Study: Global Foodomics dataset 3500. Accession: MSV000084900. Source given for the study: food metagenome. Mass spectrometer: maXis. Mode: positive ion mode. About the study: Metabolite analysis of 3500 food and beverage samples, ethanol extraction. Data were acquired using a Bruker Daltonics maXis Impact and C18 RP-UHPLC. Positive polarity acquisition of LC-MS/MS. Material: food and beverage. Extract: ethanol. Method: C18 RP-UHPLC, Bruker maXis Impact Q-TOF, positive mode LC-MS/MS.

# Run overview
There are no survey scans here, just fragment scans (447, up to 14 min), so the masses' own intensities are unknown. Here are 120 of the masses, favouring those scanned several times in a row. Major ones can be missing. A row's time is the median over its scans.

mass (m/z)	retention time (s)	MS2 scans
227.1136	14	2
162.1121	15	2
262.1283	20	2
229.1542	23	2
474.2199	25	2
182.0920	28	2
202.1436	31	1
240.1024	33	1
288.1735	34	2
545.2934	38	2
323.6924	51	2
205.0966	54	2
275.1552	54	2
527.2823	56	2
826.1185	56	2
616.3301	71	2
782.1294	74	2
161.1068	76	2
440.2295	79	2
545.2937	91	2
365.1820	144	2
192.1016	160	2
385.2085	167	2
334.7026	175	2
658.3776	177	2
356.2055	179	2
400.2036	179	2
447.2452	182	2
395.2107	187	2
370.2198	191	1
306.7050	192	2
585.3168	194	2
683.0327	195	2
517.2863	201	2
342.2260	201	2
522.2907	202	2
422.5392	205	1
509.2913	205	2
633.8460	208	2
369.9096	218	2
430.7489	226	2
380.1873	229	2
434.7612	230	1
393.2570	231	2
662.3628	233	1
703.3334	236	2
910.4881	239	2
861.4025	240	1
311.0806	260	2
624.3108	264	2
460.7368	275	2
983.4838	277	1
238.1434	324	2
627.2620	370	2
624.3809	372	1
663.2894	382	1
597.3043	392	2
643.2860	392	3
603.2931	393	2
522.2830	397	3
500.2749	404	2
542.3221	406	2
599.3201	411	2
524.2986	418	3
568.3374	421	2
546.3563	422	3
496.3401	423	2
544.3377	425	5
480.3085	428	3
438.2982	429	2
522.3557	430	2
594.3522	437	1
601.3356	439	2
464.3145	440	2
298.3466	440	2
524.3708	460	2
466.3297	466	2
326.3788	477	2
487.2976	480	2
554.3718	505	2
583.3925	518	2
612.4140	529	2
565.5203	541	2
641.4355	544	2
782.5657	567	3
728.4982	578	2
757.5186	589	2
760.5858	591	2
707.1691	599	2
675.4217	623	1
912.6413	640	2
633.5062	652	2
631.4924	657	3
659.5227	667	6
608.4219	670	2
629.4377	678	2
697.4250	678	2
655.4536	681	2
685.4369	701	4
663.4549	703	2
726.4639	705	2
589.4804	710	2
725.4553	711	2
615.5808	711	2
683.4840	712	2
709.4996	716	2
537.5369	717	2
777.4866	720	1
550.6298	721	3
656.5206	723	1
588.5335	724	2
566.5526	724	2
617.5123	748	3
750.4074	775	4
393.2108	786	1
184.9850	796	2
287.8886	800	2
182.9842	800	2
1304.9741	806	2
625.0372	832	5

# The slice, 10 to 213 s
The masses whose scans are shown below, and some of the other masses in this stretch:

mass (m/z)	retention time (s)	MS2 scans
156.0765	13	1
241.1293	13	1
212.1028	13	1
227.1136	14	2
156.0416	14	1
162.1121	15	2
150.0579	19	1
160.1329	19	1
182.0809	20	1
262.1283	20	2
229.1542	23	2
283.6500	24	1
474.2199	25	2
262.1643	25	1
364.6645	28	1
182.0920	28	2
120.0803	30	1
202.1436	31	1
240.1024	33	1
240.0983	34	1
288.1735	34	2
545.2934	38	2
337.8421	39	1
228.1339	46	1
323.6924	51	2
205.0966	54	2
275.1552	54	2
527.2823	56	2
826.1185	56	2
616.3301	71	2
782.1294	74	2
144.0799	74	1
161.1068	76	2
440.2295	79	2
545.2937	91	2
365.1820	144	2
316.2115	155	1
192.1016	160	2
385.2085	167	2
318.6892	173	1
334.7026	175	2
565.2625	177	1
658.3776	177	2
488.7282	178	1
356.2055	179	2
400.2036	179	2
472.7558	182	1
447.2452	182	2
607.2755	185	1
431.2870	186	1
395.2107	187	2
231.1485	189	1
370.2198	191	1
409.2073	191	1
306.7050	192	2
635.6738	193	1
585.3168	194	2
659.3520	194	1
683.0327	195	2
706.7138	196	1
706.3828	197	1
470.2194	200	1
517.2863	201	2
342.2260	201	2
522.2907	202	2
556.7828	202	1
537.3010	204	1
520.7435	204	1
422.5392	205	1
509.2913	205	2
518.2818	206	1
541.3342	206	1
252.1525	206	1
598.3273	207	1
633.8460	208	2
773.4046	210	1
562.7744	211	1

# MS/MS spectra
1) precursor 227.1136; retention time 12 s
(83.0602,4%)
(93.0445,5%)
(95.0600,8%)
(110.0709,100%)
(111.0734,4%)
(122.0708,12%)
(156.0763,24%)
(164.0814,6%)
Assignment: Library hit: Carnosine; C9H14N4O3; [M+H]+; NCCC(O)=NC(Cc1cnc[nH]1)C(=O)O. Belongs to Organic acids and derivatives / Peptidomimetics.
Assigned peaks:
- m/z 83.0602 C4H7N2+ from *Cc1cnc[nH]1
- m/z 93.0445 C5H5N2+
- m/z 95.0600 C5H7N2+
- m/z 110.0709 C5H8N3+ histidine immonium
- m/z 122.0708 C6H8N3+
- m/z 156.0763 C6H10N3O2+ loss of C3H5NO
- m/z 164.0814 C8H10N3O+ loss of CH5NO2

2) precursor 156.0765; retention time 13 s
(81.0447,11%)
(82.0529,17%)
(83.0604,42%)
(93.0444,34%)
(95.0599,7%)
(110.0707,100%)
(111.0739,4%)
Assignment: histidine, C6H9N3O2, [M+H]+, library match (level 2). SMILES NC(Cc1cnc[nH]1)C(=O)O. Class: Organic acids and derivatives > Carboxylic acids and derivatives.
Assigned peaks:
- m/z 81.0447 C4H5N2+ from *Cc1cnc[nH]1
- m/z 83.0604 C4H7N2+ from *Cc1cnc[nH]1
- m/z 93.0444 C5H5N2+ loss of CH5NO2
- m/z 95.0599 C5H7N2+ loss of CH3NO2
- m/z 110.0707 C5H8N3+ histidine immonium

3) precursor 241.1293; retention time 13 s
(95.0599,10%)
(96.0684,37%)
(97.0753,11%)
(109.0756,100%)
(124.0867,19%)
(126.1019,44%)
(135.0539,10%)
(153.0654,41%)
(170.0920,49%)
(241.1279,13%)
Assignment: Anserine, C10H16N4O3, [M+H]+, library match (level 2). SMILES Cn1cncc1CC(N=C(O)CCN)C(=O)O. Class: Peptidomimetics.
Assigned peaks:
- m/z 95.0599 C5H7N2+ from *Cc1cncn1C
- m/z 97.0753 C5H9N2+ from *Cc1cncn1C
- m/z 109.0756 C6H9N2+
- m/z 124.0867 C6H10N3+
- m/z 126.1019 C6H12N3+
- m/z 135.0539 C7H7N2O+
- m/z 153.0654 C7H9N2O2+ from *C(Cc1cncn1C)C(=O)O
- m/z 170.0920 C7H12N3O2+ loss of C3H5NO
- m/z 241.1279 C10H17N4O3+ precursor

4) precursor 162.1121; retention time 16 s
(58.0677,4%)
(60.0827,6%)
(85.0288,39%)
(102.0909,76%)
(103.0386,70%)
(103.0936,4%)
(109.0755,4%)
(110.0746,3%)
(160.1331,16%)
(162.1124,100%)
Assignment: The ion is C7H16NO3+.
Assigned peaks:
- m/z 85.0288 C4H5O2+
- m/z 102.0909 C5H12NO+ loss of C2H4O2
- m/z 103.0386 C4H7O3+ loss of C3H9N
- m/z 162.1124 C7H16NO3+ precursor

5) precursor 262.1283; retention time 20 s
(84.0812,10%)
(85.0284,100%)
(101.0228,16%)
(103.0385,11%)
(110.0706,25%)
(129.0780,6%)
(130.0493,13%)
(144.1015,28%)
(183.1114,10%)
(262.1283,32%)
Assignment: Level 3: CAR 4:1;O2 | C11H19NO6 | [M+H]+.
Assigned peaks:
- m/z 84.0812 C5H10N+
- m/z 85.0284 C4H5O2+
- m/z 101.0228 C4H5O3+
- m/z 103.0385 C4H7O3+
- m/z 130.0493 C5H8NO3+
- m/z 144.1015 C7H14NO2+
- m/z 262.1283 C11H20NO6+ precursor

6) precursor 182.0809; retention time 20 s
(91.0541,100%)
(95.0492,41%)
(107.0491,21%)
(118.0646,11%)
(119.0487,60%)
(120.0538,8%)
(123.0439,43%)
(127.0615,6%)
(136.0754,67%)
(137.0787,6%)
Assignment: Tyrosine, C9H11NO3, [M+H]+, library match (level 2). SMILES NC(Cc1ccc(O)cc1)C(=O)O. Belongs to Organic acids and derivatives / Carboxylic acids and derivatives.
Assigned peaks:
- m/z 91.0541 C7H7+ benzyl/tropylium
- m/z 95.0492 C6H7O+ from *c1ccc(O)cc1
- m/z 107.0491 C7H7O+ hydroxybenzyl
- m/z 118.0646 C8H8N+ loss of CH2O2 + H2O
- m/z 119.0487 C8H7O+ loss of CH5NO2
- m/z 123.0439 C7H7O2+ loss of C2H5NO
- m/z 136.0754 C8H10NO+ tyrosine immonium

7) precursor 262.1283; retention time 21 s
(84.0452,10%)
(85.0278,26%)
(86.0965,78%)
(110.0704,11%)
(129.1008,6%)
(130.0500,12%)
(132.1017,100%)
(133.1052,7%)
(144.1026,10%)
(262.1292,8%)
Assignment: Tentative composition C11H20NO6+.
Assigned peaks:
- m/z 85.0278 C4H5O2+
- m/z 86.0965 C5H12N+
- m/z 130.0500 C5H8NO3+
- m/z 132.1017 C6H14NO2+
- m/z 262.1292 C11H20NO6+ precursor

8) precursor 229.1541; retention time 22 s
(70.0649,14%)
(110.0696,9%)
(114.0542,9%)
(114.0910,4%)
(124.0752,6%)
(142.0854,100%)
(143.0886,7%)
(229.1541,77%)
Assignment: Tentatively Tmap, CC(C(=O)N1CCCC1C(=O)[O-])[N+](C)(C)C (C11H21N2O3, [M]+).
Assigned peaks:
- m/z 70.0649 C4H8N+
- m/z 114.0542 C5H8NO2+
- m/z 114.0910 C6H12NO+
- m/z 124.0752 C7H10NO+
- m/z 142.0854 C7H12NO2+ loss of C4H9NO
- m/z 229.1541 C11H21N2O3+ precursor
Possible structures (probability):
- Tmap, CC(C(=O)N1CCCC1C(=O)[O-])[N+](C)(C)C as [M]+: 0.68
- C[N+](C)(C)CCC(=O)N1CCCC1C(=O)O as [M]+ (in silico): 0.03
- not listed: 0.29

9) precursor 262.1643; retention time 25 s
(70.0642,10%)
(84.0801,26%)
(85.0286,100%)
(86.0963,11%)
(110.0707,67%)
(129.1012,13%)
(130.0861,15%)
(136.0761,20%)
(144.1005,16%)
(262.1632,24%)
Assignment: Lipid: CAR 5:0;O (C12H23NO5, [M+H]+).
Assigned peaks:
- m/z 70.0642 C4H8N+
- m/z 84.0801 C5H10N+
- m/z 85.0286 C4H5O2+
- m/z 86.0963 C5H12N+
- m/z 130.0861 C6H12NO2+
- m/z 136.0761 C8H10NO+
- m/z 144.1005 C7H14NO2+
- m/z 262.1632 C12H24NO5+ precursor

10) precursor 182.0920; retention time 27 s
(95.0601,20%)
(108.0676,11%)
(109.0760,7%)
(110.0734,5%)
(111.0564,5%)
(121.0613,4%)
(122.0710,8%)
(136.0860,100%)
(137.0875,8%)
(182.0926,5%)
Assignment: Tentative composition C8H12N3O2+.
Assigned peaks:
- m/z 95.0601 C5H7N2+ loss of C3H5NO2
- m/z 108.0676 C6H8N2+•
- m/z 109.0760 C6H9N2+ loss of C2H3NO2
- m/z 122.0710 C6H8N3+ loss of C2H4O2
- m/z 136.0860 C7H10N3+ loss of CH2O2
- m/z 182.0926 C8H12N3O2+ precursor

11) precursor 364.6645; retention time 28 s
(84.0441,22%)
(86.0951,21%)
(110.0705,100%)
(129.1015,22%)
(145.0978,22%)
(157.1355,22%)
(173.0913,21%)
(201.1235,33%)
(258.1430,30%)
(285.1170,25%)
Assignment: Low-mass fragments fit 110.0705 C5H8N3+, 84.0441 C4H6NO+. Often a marker: 110.0705 (histidine immonium), 84.0441 (glutamate or glutamine fragment); isomers are possible. Formula: undetermined. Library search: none.

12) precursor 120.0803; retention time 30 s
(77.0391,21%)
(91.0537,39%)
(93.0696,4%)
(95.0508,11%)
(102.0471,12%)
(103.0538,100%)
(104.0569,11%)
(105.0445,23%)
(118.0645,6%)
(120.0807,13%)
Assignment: The ion is C8H10N+.
Assigned peaks:
- m/z 77.0391 C6H5+ loss of C2H5N
- m/z 91.0537 C7H7+ loss of CH3N
- m/z 93.0696 C7H9+ loss of HCN
- m/z 103.0538 C8H7+ loss of NH3
- m/z 120.0807 C8H10N+ precursor

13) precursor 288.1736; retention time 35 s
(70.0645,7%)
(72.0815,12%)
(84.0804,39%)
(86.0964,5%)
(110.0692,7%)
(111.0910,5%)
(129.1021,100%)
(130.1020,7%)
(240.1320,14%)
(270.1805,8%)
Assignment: Low-mass fragments fit 129.1021 C6H13N2O+, 111.0910 C6H11N2+, 86.0964 C5H12N+, 84.0804 C5H10N+, 70.0645 C4H8N+. Often a marker: 84.0804 (lysine or pipecolate immonium); isomers are possible. Formula: undetermined. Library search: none.

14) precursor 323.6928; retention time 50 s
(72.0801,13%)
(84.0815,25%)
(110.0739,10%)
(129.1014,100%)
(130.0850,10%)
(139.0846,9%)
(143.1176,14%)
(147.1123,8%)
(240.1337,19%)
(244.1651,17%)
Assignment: Low-mass fragments fit 72.0801 C4H10N+. Formula: undetermined. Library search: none.

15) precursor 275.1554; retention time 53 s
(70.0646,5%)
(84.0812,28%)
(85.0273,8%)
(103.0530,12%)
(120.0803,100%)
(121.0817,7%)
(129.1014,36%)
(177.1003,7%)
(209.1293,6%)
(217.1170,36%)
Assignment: Low-mass fragments fit 120.0803 C8H10N+, 84.0812 C5H10N+, 70.0646 C4H8N+. Often a marker: 120.0803 (phenylalanine immonium), 84.0812 (lysine or pipecolate immonium); isomers are possible. Formula: undetermined. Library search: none.

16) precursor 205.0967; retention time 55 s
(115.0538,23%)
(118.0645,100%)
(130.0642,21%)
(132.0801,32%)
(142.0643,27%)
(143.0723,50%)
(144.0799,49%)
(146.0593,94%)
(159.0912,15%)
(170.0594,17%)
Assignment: [M+H]+, C11H12N2O2, NC(Cc1c[nH]c2ccccc12)C(=O)O, Tryptophan [level 2]. Class: Organoheterocyclic compounds / Indoles and derivatives.
Assigned peaks:
- m/z 115.0538 C9H7+ loss of C2H6N2O2
- m/z 118.0645 C8H8N+ from *c1c[nH]c2ccccc12
- m/z 130.0642 C9H8N+ indolylmethyl (quinolinium)
- m/z 132.0801 C9H10N+ from *Cc1c[nH]c2ccccc12
- m/z 142.0643 C10H8N+ loss of CH5NO2
- m/z 143.0723 C10H9N+•
- m/z 144.0799 C10H10N+ loss of CH3NO2
- m/z 146.0593 C9H8NO+ loss of C2H5NO
- m/z 159.0912 C10H11N2+ tryptophan immonium
- m/z 170.0594 C11H8NO+ loss of H2O + NH3

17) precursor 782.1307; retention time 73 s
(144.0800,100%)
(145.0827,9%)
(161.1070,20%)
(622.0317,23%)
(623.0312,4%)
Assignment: Low-mass fragments fit 161.1070 C10H13N2+, 144.0800 C10H10N+. Formula: undetermined. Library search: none.

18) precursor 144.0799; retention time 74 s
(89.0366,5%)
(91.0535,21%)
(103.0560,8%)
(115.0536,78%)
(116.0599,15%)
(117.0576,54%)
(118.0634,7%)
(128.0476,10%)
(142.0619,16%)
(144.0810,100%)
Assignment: The ion is C10H10N+. Likely class: Indoles and derivatives.
Assigned peaks:
- m/z 91.0535 C7H7+ loss of C3H3N
- m/z 115.0536 C9H7+ loss of CH3N
- m/z 117.0576 C8H7N+•
- m/z 144.0810 C10H10N+ precursor

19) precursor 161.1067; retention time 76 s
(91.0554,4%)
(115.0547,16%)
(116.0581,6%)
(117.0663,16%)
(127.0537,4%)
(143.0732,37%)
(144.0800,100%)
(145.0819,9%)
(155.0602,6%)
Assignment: [M+H]+ of C10H12N2, probably Tryptamine, NCCc1c[nH]c2ccccc12. Likely class: Indoles and derivatives.
Assigned peaks:
- m/z 115.0547 C9H7+ loss of CH6N2
- m/z 143.0732 C10H9N+•
- m/z 144.0800 C10H10N+ loss of NH3
Possible structures for C10H12N2 [M+H]+ (probability):
- Tryptamine, NCCc1c[nH]c2ccccc12: 0.83
- not listed: 0.17

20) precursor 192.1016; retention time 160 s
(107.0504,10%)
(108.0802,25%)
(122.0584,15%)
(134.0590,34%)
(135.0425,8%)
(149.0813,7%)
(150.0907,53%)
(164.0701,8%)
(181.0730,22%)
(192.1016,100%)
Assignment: The ion is C11H14NO2+. This scan alone may not settle the call.
Assigned peaks:
- m/z 108.0802 C7H10N+ loss of C4H4O2
- m/z 134.0590 C8H8NO+ loss of C3H6O
- m/z 150.0907 C9H12NO+ loss of C2H2O
- m/z 164.0701 C9H10NO2+ loss of C2H4
- m/z 192.1016 C11H14NO2+ precursor

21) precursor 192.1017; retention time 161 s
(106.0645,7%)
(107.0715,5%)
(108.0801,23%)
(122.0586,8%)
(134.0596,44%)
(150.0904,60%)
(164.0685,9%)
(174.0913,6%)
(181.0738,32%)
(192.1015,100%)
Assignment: The ion is C11H14NO2+. Likely class: Pyridines and derivatives.
Assigned peaks:
- m/z 106.0645 C7H8N+ loss of C4H6O2
- m/z 108.0801 C7H10N+ loss of C4H4O2
- m/z 134.0596 C8H8NO+ loss of C3H6O
- m/z 150.0904 C9H12NO+ loss of C2H2O
- m/z 174.0913 C11H12NO+ loss of H2O
- m/z 192.1015 C11H14NO2+ precursor

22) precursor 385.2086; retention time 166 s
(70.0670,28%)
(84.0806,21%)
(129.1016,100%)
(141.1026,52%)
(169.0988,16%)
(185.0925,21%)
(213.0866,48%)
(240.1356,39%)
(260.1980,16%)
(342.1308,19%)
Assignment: Low-mass fragments fit 84.0806 C5H10N+. Often a marker: 84.0806 (lysine or pipecolate immonium); isomers are possible. Formula: undetermined. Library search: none.

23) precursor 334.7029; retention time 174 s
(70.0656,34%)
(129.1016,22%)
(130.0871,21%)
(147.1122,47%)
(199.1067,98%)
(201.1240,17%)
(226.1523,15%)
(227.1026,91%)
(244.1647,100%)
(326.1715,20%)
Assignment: Low-mass fragments fit 70.0656 C4H8N+. Often a marker: 70.0656 (proline immonium); isomers are possible. Formula: undetermined. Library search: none.

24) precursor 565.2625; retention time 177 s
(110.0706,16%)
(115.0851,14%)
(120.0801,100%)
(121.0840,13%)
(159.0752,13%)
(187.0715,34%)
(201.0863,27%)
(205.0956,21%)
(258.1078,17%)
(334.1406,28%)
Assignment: Low-mass fragments fit 159.0752 C6H11N2O3+, 120.0801 C8H10N+, 110.0706 C5H8N3+. Often a marker: 120.0801 (phenylalanine immonium), 110.0706 (histidine immonium); isomers are possible. Formula: undetermined. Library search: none.

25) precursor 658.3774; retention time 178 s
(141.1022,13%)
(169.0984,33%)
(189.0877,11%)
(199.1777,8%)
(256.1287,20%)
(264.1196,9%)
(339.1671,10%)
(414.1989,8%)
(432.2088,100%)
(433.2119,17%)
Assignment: Ion C29H52N7O10+, likely [M+H]+ of C29H51N7O10; structure open. Likely class: Polypeptides.
Assigned peaks:
- m/z 141.1022 C7H13N2O+
- m/z 189.0877 C8H9N6+
- m/z 264.1196 C10H14N7O2+

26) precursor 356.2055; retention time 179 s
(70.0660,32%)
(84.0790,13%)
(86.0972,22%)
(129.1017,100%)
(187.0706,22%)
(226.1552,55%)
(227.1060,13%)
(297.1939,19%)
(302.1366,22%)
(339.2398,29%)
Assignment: Formula: undetermined. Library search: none.

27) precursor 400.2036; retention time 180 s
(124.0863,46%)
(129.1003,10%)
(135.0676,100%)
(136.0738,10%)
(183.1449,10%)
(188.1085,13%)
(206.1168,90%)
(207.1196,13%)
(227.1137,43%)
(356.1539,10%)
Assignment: Low-mass fragments fit 124.0863 C6H10N3+. Formula: undetermined. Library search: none.

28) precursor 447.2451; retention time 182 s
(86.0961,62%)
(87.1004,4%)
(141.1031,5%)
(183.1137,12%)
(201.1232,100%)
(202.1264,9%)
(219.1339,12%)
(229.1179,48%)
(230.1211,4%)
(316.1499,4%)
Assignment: Tentatively Asp-Leu-Leu-Ser, CC(C)CC(NC(=O)C(N)CC(=O)O)C(=O)NC(CC(C)C)C(=O)NC(CO)C(=O)O or a related isomer (C19H34N4O8, [M+H]+). Likely class: Polypeptides.
Assigned peaks:
- m/z 86.0961 C5H12N+
- m/z 201.1232 C9H17N2O3+
- m/z 219.1339 C9H19N2O4+
- m/z 229.1179 C10H17N2O4+
- m/z 316.1499 C13H22N3O6+

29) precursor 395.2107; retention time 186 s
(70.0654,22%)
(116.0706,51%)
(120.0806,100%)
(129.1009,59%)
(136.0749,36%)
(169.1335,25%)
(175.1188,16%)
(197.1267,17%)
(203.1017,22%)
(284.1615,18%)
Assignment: Low-mass fragments fit 169.1335 C9H17N2O+, 120.0806 C8H10N+, 116.0706 C5H10NO2+, 70.0654 C4H8N+. Often a marker: 120.0806 (phenylalanine immonium), 70.0654 (proline immonium); isomers are possible. Formula: undetermined. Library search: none.

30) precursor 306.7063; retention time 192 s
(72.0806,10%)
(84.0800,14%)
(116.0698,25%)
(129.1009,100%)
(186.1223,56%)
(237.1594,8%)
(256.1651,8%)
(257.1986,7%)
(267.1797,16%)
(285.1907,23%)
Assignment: Low-mass fragments fit 84.0800 C5H10N+, 72.0806 C4H10N+. Formula: undetermined. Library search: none.

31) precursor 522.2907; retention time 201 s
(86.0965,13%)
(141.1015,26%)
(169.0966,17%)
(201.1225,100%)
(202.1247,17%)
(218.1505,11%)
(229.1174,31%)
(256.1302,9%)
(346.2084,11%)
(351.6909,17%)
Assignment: Low-mass fragments fit 169.0966 C8H13N2O2+, 86.0965 C5H12N+. Formula: undetermined. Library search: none.

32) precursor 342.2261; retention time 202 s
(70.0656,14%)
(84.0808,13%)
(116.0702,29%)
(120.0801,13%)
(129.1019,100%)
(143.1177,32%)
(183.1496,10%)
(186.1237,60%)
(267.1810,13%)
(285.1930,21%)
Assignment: Tentative composition C18H32NO5+. This spectrum alone may not be enough to confirm it.
Assigned peaks:
- m/z 70.0656 C4H8N+
- m/z 84.0808 C5H10N+
- m/z 116.0702 C5H10NO2+
- m/z 120.0801 C8H10N+
- m/z 267.1810 C15H25NO3+•

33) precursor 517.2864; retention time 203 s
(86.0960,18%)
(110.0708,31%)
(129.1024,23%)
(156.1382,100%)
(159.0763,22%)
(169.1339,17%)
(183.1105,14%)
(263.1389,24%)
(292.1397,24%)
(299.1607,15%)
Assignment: Low-mass fragments fit 156.1382 C9H18NO+, 129.1024 C6H13N2O+, 110.0708 C5H8N3+, 86.0960 C5H12N+. Often a marker: 110.0708 (histidine immonium), 86.0960 (leucine or isoleucine immonium); isomers are possible. Formula: undetermined. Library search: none.

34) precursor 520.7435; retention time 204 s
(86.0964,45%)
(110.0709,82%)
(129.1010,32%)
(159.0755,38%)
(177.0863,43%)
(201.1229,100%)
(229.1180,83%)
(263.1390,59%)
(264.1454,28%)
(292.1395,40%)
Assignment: Low-mass fragments fit 159.0755 C6H11N2O3+, 110.0709 C5H8N3+, 86.0964 C5H12N+. Often a marker: 110.0709 (histidine immonium), 86.0964 (leucine or isoleucine immonium); isomers are possible. Formula: undetermined. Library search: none.

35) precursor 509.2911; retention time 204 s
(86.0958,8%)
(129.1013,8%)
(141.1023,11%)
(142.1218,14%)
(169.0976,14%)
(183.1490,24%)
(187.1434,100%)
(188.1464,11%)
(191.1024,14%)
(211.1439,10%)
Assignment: Low-mass fragments fit 141.1023 C7H13N2O+, 86.0958 C5H12N+. Formula: undetermined. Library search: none.

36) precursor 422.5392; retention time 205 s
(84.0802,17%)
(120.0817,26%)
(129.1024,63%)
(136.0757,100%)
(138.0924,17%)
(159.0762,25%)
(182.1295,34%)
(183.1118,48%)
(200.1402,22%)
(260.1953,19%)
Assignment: Low-mass fragments fit 136.0757 C8H10NO+, 129.1024 C6H13N2O+, 84.0802 C5H10N+. Often a marker: 136.0757 (tyrosine immonium), 84.0802 (lysine or pipecolate immonium); isomers are possible. Formula: undetermined. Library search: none.

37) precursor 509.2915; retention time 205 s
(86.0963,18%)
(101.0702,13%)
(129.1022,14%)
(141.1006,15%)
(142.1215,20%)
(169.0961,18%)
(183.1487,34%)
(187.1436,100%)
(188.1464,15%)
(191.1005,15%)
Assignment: Low-mass fragments fit 129.1022 C6H13N2O+, 101.0702 C4H9N2O+, 86.0963 C5H12N+. Often a marker: 86.0963 (leucine or isoleucine immonium); isomers are possible. Formula: undetermined. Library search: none.

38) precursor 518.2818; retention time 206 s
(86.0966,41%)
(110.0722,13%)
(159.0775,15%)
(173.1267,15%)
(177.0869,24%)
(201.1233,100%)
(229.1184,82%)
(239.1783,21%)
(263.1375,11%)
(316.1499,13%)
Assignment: Tentative composition C22H40N5O9+.
Assigned peaks:
- m/z 86.0966 C5H12N+
- m/z 177.0869 C6H13N2O4+
- m/z 201.1233 C9H17N2O3+
- m/z 229.1184 C10H17N2O4+
- m/z 239.1783 C18H23+
- m/z 263.1375 C14H19N2O3+
- m/z 316.1499 C13H22N3O6+

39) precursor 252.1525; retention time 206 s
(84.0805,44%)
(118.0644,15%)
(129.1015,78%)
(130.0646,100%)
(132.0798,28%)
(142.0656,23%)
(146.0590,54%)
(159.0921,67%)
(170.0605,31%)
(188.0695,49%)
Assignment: Low-mass fragments fit 132.0798 C9H10N+, 118.0644 C8H8N+, 84.0805 C5H10N+. Often a marker: 84.0805 (lysine or pipecolate immonium); isomers are possible. Formula: undetermined. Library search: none.

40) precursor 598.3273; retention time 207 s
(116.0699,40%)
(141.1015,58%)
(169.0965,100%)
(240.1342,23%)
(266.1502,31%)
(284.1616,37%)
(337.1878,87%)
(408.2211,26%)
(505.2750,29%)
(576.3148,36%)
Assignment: Low-mass fragments fit 116.0699 C5H10NO2+. Formula: undetermined. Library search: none.

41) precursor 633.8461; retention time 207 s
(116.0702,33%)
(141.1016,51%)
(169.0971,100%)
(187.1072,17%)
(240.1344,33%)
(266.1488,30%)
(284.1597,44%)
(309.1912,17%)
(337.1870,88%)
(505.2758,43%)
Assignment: Low-mass fragments fit 116.0702 C5H10NO2+. Formula: undetermined. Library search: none.

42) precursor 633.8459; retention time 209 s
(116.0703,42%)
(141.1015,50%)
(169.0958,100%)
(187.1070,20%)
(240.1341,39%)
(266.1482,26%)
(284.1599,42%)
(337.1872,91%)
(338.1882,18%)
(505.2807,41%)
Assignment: Low-mass fragments fit 116.0703 C5H10NO2+. Formula: undetermined. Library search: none.

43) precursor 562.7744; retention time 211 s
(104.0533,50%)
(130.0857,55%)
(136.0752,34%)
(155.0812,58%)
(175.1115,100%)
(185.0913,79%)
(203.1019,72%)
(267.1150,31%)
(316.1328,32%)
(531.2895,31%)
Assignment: Low-mass fragments fit 155.0812 C7H11N2O2+, 136.0752 C8H10NO+. Often a marker: 136.0752 (tyrosine immonium); isomers are possible. Formula: undetermined. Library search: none.

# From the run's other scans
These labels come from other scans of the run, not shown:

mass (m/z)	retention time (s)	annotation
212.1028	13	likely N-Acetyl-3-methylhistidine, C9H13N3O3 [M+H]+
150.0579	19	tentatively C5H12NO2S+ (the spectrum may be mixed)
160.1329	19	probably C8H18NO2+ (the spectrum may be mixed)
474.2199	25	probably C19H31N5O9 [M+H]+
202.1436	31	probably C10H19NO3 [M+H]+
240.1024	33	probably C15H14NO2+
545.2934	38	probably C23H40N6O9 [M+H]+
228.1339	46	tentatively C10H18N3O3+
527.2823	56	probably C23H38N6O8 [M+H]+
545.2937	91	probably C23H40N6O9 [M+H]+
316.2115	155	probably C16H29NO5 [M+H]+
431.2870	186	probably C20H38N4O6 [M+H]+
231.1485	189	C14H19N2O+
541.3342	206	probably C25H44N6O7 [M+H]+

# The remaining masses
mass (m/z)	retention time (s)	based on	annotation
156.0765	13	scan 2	putatively histidine, C6H9N3O2 [M+H]+
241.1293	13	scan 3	putatively Anserine, C10H16N4O3 [M+H]+
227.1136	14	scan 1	putatively Carnosine, C9H14N4O3 [M+H]+
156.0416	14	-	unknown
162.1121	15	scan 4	C7H16NO3+
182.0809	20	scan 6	putatively Tyrosine, C9H11NO3 [M+H]+
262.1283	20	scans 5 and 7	CAR 4:1;O2, C11H19NO6 [M+H]+
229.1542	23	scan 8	tentatively Tmap, C11H21N2O3 [M]+
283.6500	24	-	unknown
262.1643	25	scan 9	CAR 5:0;O, C12H23NO5 [M+H]+
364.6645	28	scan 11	unknown
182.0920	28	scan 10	tentatively C8H12N3O2+
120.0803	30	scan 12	C8H10N+
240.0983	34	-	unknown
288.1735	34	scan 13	unknown
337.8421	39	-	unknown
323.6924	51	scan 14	unknown
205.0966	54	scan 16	putatively Tryptophan, C11H12N2O2 [M+H]+
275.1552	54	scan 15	unknown
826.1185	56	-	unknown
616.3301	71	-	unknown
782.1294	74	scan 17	unknown
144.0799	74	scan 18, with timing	probably [M+H-NH3]+ of the molecule that gives 161.1068 (likely Tryptamine)
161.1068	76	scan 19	likely Tryptamine, C10H12N2 [M+H]+
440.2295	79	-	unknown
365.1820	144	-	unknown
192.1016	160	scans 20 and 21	probably C11H14NO2+
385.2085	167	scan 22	unknown
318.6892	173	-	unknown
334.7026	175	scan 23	unknown
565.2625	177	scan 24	unknown
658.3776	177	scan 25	probably C29H51N7O10 [M+H]+
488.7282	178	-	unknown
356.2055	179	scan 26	unknown
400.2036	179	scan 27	unknown
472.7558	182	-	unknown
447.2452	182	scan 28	tentatively Asp-Leu-Leu-Ser or an isomer, C19H34N4O8 [M+H]+
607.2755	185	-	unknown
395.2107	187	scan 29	unknown
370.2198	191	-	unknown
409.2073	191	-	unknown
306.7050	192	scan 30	unknown
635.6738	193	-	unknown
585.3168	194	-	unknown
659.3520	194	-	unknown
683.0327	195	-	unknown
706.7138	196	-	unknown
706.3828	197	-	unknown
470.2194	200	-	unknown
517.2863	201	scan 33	unknown
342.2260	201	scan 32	tentatively C18H32NO5+
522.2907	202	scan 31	unknown
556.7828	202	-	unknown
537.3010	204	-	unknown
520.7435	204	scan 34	unknown
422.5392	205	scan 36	unknown
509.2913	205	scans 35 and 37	unknown
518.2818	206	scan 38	tentatively C22H40N5O9+
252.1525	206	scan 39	unknown
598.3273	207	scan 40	unknown
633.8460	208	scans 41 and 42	unknown
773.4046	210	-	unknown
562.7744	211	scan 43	unknown

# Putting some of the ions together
- At 76 s, 2 masses probably come from one molecule, likely Tryptamine (C10H12N2): 161.1068 [M+H]+ and 144.0799 [M+H-NH3]+.